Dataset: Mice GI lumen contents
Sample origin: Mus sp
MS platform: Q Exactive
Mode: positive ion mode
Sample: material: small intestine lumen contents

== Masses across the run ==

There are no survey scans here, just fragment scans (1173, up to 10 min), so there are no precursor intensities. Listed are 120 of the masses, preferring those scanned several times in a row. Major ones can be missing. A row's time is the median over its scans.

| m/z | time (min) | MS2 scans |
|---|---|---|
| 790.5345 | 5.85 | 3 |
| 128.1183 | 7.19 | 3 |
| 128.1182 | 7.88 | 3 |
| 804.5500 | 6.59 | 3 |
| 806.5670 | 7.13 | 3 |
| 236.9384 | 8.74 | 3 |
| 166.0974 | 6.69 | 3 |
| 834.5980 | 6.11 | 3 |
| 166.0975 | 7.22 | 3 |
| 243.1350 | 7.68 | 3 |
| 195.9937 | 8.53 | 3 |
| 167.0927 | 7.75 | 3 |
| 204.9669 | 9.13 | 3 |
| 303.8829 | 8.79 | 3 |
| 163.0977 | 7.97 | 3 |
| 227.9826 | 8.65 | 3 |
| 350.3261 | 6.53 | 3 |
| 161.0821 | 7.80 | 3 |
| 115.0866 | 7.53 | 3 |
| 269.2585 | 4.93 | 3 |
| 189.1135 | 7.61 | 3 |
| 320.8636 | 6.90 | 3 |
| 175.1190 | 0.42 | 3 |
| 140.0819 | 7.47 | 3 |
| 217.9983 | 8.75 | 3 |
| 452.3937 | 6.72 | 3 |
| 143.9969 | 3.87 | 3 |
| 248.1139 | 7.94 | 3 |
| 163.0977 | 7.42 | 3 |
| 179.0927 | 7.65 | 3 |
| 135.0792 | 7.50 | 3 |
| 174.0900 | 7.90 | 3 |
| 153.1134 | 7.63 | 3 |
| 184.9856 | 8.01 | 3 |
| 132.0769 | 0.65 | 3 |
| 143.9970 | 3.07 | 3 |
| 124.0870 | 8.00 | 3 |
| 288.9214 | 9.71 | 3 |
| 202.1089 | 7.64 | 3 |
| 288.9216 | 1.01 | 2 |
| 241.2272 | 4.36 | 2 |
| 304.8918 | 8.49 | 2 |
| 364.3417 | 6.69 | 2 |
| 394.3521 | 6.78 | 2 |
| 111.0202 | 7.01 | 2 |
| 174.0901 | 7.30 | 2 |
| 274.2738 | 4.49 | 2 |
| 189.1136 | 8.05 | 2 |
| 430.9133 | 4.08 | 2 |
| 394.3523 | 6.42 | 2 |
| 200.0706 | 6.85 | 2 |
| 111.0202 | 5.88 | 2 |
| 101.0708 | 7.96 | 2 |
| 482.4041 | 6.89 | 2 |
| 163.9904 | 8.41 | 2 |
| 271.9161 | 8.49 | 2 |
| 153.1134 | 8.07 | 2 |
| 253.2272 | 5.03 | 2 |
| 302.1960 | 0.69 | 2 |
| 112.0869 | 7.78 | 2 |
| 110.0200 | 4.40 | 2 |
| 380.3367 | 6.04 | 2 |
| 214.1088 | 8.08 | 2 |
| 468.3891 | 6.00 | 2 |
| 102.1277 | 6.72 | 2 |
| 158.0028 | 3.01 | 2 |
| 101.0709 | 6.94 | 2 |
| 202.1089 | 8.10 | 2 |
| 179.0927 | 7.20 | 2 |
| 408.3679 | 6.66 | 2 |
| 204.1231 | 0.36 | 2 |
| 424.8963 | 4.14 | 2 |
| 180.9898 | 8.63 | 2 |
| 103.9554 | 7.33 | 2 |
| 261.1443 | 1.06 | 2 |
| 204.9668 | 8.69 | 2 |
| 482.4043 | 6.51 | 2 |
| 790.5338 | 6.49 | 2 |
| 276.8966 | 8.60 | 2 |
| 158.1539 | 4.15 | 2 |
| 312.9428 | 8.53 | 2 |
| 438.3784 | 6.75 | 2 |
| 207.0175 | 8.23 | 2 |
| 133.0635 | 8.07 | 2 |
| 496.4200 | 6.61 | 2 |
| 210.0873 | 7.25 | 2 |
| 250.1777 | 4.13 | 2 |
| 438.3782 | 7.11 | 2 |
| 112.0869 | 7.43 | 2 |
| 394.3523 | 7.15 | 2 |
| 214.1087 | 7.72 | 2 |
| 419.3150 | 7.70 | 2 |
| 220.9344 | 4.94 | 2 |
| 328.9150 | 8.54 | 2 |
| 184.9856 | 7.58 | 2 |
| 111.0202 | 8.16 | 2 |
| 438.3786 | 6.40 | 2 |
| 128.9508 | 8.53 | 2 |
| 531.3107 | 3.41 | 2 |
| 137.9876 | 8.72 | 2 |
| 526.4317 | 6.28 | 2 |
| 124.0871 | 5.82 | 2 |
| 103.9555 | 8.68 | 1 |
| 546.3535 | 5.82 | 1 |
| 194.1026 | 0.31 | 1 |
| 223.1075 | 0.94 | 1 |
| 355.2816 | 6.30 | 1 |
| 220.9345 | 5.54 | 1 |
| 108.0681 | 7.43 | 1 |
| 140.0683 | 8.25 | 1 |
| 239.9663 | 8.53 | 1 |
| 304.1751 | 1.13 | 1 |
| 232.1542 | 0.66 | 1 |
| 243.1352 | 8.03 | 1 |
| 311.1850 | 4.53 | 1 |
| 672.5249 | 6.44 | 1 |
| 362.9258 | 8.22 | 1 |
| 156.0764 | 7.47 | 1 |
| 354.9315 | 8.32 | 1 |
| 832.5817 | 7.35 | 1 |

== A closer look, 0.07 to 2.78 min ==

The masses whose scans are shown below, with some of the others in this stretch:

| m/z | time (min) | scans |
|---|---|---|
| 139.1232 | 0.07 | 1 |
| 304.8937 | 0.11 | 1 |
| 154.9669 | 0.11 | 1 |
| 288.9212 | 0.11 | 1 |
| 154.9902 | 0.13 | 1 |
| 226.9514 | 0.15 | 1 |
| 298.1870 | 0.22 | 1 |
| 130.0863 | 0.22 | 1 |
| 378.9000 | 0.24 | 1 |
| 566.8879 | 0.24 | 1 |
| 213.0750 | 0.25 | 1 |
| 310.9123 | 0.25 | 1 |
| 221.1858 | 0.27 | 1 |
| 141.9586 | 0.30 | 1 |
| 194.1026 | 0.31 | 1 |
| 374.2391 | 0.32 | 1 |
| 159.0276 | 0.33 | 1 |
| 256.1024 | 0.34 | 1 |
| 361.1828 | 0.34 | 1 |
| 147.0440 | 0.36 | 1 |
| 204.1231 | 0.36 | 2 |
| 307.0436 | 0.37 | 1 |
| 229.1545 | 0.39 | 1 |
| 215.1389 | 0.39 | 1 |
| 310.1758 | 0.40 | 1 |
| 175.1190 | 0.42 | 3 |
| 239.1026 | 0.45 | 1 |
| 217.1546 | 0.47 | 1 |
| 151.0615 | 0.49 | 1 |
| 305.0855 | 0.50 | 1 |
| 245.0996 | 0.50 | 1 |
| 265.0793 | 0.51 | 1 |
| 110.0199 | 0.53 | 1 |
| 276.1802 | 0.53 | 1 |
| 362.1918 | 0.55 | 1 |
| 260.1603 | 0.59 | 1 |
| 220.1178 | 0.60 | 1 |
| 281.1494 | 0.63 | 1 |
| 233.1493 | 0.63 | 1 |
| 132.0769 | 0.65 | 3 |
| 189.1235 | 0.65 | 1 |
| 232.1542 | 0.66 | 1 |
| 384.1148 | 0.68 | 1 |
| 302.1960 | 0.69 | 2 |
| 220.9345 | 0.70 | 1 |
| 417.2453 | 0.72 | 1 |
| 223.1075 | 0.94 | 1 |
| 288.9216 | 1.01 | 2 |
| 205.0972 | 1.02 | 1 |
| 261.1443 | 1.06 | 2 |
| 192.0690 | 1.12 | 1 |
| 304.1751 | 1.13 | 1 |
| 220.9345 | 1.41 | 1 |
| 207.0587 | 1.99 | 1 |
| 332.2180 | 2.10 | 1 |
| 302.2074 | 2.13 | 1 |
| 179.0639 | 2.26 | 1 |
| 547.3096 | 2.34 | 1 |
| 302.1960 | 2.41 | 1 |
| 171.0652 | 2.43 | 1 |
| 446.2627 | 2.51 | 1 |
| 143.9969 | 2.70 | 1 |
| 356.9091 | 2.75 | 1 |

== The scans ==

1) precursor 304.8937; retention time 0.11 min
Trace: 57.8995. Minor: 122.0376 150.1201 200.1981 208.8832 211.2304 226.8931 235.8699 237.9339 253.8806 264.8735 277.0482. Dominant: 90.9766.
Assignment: Reads as inorganic or metal-containing ion.

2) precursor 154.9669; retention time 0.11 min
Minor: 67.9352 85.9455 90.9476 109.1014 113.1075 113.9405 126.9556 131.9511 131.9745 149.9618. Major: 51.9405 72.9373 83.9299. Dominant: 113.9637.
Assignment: Reads as inorganic or metal-containing ion.

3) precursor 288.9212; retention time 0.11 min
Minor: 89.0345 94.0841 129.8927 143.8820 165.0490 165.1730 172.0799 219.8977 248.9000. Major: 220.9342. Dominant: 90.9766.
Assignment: Reads as inorganic or metal-containing ion.

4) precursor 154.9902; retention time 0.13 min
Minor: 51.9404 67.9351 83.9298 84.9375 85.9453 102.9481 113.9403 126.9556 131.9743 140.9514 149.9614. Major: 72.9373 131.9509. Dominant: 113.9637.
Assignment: Reads as inorganic or metal-containing ion.

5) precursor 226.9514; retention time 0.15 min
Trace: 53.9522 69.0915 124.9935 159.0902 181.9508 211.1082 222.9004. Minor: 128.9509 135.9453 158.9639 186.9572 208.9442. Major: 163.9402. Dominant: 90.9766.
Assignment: Reads as salt cluster ion.

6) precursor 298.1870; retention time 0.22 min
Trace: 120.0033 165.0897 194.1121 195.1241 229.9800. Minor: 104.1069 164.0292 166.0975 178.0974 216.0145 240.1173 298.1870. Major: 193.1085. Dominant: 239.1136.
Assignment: Precursor loses C3H9N to 239.1136. Ion formula probably C13H24N5O3+. Likely class: Carboxylic acids and derivatives.
Chance of each structure for C13H24N5O3 [M]+: Diphthamide, C[N+](C)(C)C(CCc1nc(CC(N)C(=O)O)c[nH]1)C(N)=O 0.26 | other 0.74

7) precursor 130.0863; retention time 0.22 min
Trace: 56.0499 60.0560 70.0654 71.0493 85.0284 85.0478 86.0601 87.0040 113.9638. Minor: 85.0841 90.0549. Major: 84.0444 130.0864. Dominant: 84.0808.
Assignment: Precursor loses CH2O2 to 84.0808, C2H6O to 84.0444. Tentatively Pipecolic acid, O=C(O)C1CCCCN1 (C6H11NO2, [M+H]+).
Chance of each structure for C6H11NO2 [M+H]+: Pipecolic acid, O=C(O)C1CCCCN1 0.69 | other 0.31

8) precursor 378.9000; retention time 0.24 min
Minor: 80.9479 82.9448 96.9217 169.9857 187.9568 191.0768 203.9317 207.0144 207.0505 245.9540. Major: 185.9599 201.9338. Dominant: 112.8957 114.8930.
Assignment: Reads as inorganic or metal-containing ion.

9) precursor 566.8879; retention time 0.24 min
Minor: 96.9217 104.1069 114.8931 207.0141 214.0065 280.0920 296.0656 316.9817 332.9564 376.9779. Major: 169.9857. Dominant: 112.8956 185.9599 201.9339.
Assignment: Reads as salt cluster ion.

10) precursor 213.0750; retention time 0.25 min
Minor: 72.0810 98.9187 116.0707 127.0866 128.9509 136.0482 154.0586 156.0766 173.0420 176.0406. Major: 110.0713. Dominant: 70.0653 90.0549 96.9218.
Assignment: Composition C6H14KN4O2+; not identified further.

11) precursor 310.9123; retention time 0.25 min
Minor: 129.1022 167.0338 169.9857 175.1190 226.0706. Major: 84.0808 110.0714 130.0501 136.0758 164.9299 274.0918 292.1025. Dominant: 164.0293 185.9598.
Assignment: Reads as inorganic or metal-containing ion. This scan alone may not settle the call.

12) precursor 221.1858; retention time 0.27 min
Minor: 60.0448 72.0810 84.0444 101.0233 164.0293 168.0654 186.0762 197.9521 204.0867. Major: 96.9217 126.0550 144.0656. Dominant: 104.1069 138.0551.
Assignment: Fragments with one fitting formula: 104.1069 C5H14NO+, 72.0810 C4H10N+, 60.0448 C2H6NO+. Possible markers: 104.1069 (choline). Formula: undetermined. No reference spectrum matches.

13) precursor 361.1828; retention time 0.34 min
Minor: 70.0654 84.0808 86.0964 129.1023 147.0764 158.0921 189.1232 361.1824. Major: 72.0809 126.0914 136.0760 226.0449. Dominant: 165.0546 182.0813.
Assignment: Ion formula probably C13H25N6O6+. The call may need more than this one scan.

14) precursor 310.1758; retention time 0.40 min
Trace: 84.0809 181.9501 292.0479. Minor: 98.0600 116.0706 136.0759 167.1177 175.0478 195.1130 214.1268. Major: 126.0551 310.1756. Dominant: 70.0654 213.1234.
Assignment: [M+H]+ of C15H23N3O4; probably Pro-Pro-Pro, O=C(O)C1CCCN1C(=O)C1CCCN1C(=O)C1CCCN1 or a near isomer. Likely class: Polypeptides.

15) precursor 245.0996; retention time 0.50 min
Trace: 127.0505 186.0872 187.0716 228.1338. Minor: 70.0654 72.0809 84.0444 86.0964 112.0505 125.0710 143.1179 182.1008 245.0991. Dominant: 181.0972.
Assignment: Fragments with one fitting formula: 125.0710 C6H9N2O+, 112.0505 C4H6N3O+, 86.0964 C5H12N+, 72.0809 C4H10N+, 70.0654 C4H8N+. Formula: undetermined. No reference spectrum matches.

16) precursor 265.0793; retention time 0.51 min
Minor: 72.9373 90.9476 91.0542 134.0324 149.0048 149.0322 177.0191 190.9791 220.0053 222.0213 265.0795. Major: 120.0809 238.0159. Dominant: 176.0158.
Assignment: Composition C10H14N2NaO5+; not identified further. Much of the strong signal is not assigned to this ion.

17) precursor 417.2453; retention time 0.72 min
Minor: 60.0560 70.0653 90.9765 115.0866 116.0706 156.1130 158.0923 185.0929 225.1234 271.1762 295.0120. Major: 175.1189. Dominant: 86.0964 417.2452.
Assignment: Ion C17H33N6O6+, likely [M+H]+ of C17H32N6O6; structure open.
Chance of each structure for C17H32N6O6 [M+H]+: glutamylleucylarginine, CC(C)CC(NC(=O)C(N)CCC(=O)O)C(=O)NC(CCCN=C(N)N)C(=O)O 0.09 | CC(C)CC(NC(=O)CCC(N)C(=O)O)C(=O)NC(CCCN=C(N)N)C(=O)O 0.06 | leucylglutamylarginine, CC(C)CC(N)C(=O)NC(CCC(=O)O)C(=O)NC(CCCN=C(N)N)C(=O)O 0.04 | other 0.81

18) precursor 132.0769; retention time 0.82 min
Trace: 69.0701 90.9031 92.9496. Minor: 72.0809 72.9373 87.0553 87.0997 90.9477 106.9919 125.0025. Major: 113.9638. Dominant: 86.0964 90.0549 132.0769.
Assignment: Composition C4H10N3O2+; not identified further.

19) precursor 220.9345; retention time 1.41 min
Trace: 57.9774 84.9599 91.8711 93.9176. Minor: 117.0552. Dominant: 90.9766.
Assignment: Reads as inorganic or metal-containing ion.

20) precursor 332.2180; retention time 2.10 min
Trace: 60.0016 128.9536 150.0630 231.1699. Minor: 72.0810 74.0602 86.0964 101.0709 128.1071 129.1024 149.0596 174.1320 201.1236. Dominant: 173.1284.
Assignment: Ion C15H30N3O5+, likely [M+H]+ of C15H29N3O5; structure open.
Chance of each structure for C15H29N3O5 [M+H]+: Thr-Val-Leu, CC(C)CC(NC(=O)C(NC(=O)C(N)C(C)O)C(C)C)C(=O)O 0.21 | Thr-Val-Ile, CCC(C)C(NC(=O)C(NC(=O)C(N)C(C)O)C(C)C)C(=O)O 0.09 | other 0.70

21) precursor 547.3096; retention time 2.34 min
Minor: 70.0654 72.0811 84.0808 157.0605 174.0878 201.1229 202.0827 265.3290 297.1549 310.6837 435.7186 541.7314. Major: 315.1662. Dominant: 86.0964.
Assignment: Fragments with one fitting formula: 157.0605 C6H9N2O3+, 86.0964 C5H12N+, 84.0808 C5H10N+, 72.0811 C4H10N+, 70.0654 C4H8N+. Possible markers: 86.0964 (leucine or isoleucine immonium). Formula: undetermined. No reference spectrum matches.

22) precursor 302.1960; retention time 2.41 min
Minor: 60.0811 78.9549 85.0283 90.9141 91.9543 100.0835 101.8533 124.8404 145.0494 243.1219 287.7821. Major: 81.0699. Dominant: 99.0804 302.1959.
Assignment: Ion C15H28NO5+, likely [M+H]+ of C15H27NO5; structure open.

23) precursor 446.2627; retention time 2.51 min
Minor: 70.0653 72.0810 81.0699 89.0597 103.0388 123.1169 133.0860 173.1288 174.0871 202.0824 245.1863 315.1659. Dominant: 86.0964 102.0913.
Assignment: Ion C19H36N5O7+, likely [M+H]+ of C19H35N5O7; structure open.

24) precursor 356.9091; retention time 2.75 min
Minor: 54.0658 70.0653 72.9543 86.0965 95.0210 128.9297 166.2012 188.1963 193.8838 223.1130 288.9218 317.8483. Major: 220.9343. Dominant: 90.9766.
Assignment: Fragments with one fitting formula: 86.0965 C5H12N+, 70.0653 C4H8N+. Formula: undetermined. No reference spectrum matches.

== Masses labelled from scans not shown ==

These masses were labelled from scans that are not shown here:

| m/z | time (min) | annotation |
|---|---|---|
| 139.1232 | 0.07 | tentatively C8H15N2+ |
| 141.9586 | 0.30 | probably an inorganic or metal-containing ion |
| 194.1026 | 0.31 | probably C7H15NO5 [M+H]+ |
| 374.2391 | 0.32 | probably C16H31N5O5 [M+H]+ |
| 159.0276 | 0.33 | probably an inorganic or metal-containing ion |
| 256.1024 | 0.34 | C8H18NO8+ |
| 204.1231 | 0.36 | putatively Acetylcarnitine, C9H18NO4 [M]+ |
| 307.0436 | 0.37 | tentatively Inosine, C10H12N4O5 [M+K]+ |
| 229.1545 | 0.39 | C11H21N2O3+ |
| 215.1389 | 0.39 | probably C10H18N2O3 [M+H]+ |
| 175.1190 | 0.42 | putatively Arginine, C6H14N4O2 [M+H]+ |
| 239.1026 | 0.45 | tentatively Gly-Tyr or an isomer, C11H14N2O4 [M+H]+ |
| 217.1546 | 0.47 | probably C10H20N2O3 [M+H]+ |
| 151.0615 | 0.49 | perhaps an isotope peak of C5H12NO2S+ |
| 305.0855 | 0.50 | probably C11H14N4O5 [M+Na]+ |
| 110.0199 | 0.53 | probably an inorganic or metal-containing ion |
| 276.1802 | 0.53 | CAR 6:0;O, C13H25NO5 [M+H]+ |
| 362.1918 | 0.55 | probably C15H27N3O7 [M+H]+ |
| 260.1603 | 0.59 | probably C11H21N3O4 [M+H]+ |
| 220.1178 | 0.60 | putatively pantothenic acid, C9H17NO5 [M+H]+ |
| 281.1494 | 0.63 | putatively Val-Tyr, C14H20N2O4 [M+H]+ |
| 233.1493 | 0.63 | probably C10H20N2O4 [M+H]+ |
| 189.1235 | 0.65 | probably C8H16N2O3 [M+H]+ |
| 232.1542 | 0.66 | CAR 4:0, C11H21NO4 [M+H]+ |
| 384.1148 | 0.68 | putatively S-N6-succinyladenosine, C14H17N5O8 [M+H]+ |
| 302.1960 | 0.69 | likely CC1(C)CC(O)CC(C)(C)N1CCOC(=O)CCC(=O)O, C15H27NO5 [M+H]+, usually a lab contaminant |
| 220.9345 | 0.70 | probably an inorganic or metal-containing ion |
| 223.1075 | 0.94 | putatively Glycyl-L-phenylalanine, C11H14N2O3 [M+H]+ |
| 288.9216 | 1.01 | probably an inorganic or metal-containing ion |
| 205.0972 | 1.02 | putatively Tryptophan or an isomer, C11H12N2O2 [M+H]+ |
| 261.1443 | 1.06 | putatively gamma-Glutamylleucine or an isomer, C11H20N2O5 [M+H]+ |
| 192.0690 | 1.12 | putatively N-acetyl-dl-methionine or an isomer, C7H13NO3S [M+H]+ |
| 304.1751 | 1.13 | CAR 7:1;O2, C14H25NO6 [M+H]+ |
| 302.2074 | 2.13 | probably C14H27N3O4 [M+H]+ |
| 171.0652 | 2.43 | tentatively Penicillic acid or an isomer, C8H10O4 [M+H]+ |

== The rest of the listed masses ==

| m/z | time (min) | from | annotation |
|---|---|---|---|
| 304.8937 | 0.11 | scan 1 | probably an inorganic or metal-containing ion |
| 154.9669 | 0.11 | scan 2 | probably an inorganic or metal-containing ion |
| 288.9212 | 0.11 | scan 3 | probably an inorganic or metal-containing ion |
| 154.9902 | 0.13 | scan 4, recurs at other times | probably an inorganic or metal-containing ion (perhaps background, or a peak's tail) |
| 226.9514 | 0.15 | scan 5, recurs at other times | probably a salt cluster ion (perhaps background, or a peak's tail) |
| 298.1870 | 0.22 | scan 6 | tentatively C13H24N5O3+ |
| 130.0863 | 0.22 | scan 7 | tentatively Pipecolic acid, C6H11NO2 [M+H]+ |
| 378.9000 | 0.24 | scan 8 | probably an inorganic or metal-containing ion |
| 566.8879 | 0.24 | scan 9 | probably a salt cluster ion |
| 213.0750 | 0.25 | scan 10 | C6H14KN4O2+ |
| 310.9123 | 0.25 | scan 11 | probably an inorganic or metal-containing ion |
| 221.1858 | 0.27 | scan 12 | not assigned |
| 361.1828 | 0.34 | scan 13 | tentatively C13H25N6O6+ |
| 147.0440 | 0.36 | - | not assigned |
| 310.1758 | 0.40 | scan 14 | likely Pro-Pro-Pro or an isomer, C15H23N3O4 [M+H]+ |
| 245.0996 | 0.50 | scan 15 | not assigned |
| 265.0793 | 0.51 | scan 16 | probably C10H14N2NaO5+ (the spectrum may be mixed) |
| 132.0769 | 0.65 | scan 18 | probably C4H10N3O2+ |
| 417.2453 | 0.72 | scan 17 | probably C17H32N6O6 [M+H]+ |
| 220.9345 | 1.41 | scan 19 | probably an inorganic or metal-containing ion |
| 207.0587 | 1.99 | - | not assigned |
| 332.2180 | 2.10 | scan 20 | probably C15H29N3O5 [M+H]+ |
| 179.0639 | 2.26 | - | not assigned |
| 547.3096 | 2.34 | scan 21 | not assigned |
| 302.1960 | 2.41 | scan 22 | probably C15H27NO5 [M+H]+ |
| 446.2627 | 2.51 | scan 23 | probably C19H35N5O7 [M+H]+ |
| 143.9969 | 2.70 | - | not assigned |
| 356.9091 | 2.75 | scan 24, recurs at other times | not assigned (perhaps background, or a peak's tail) |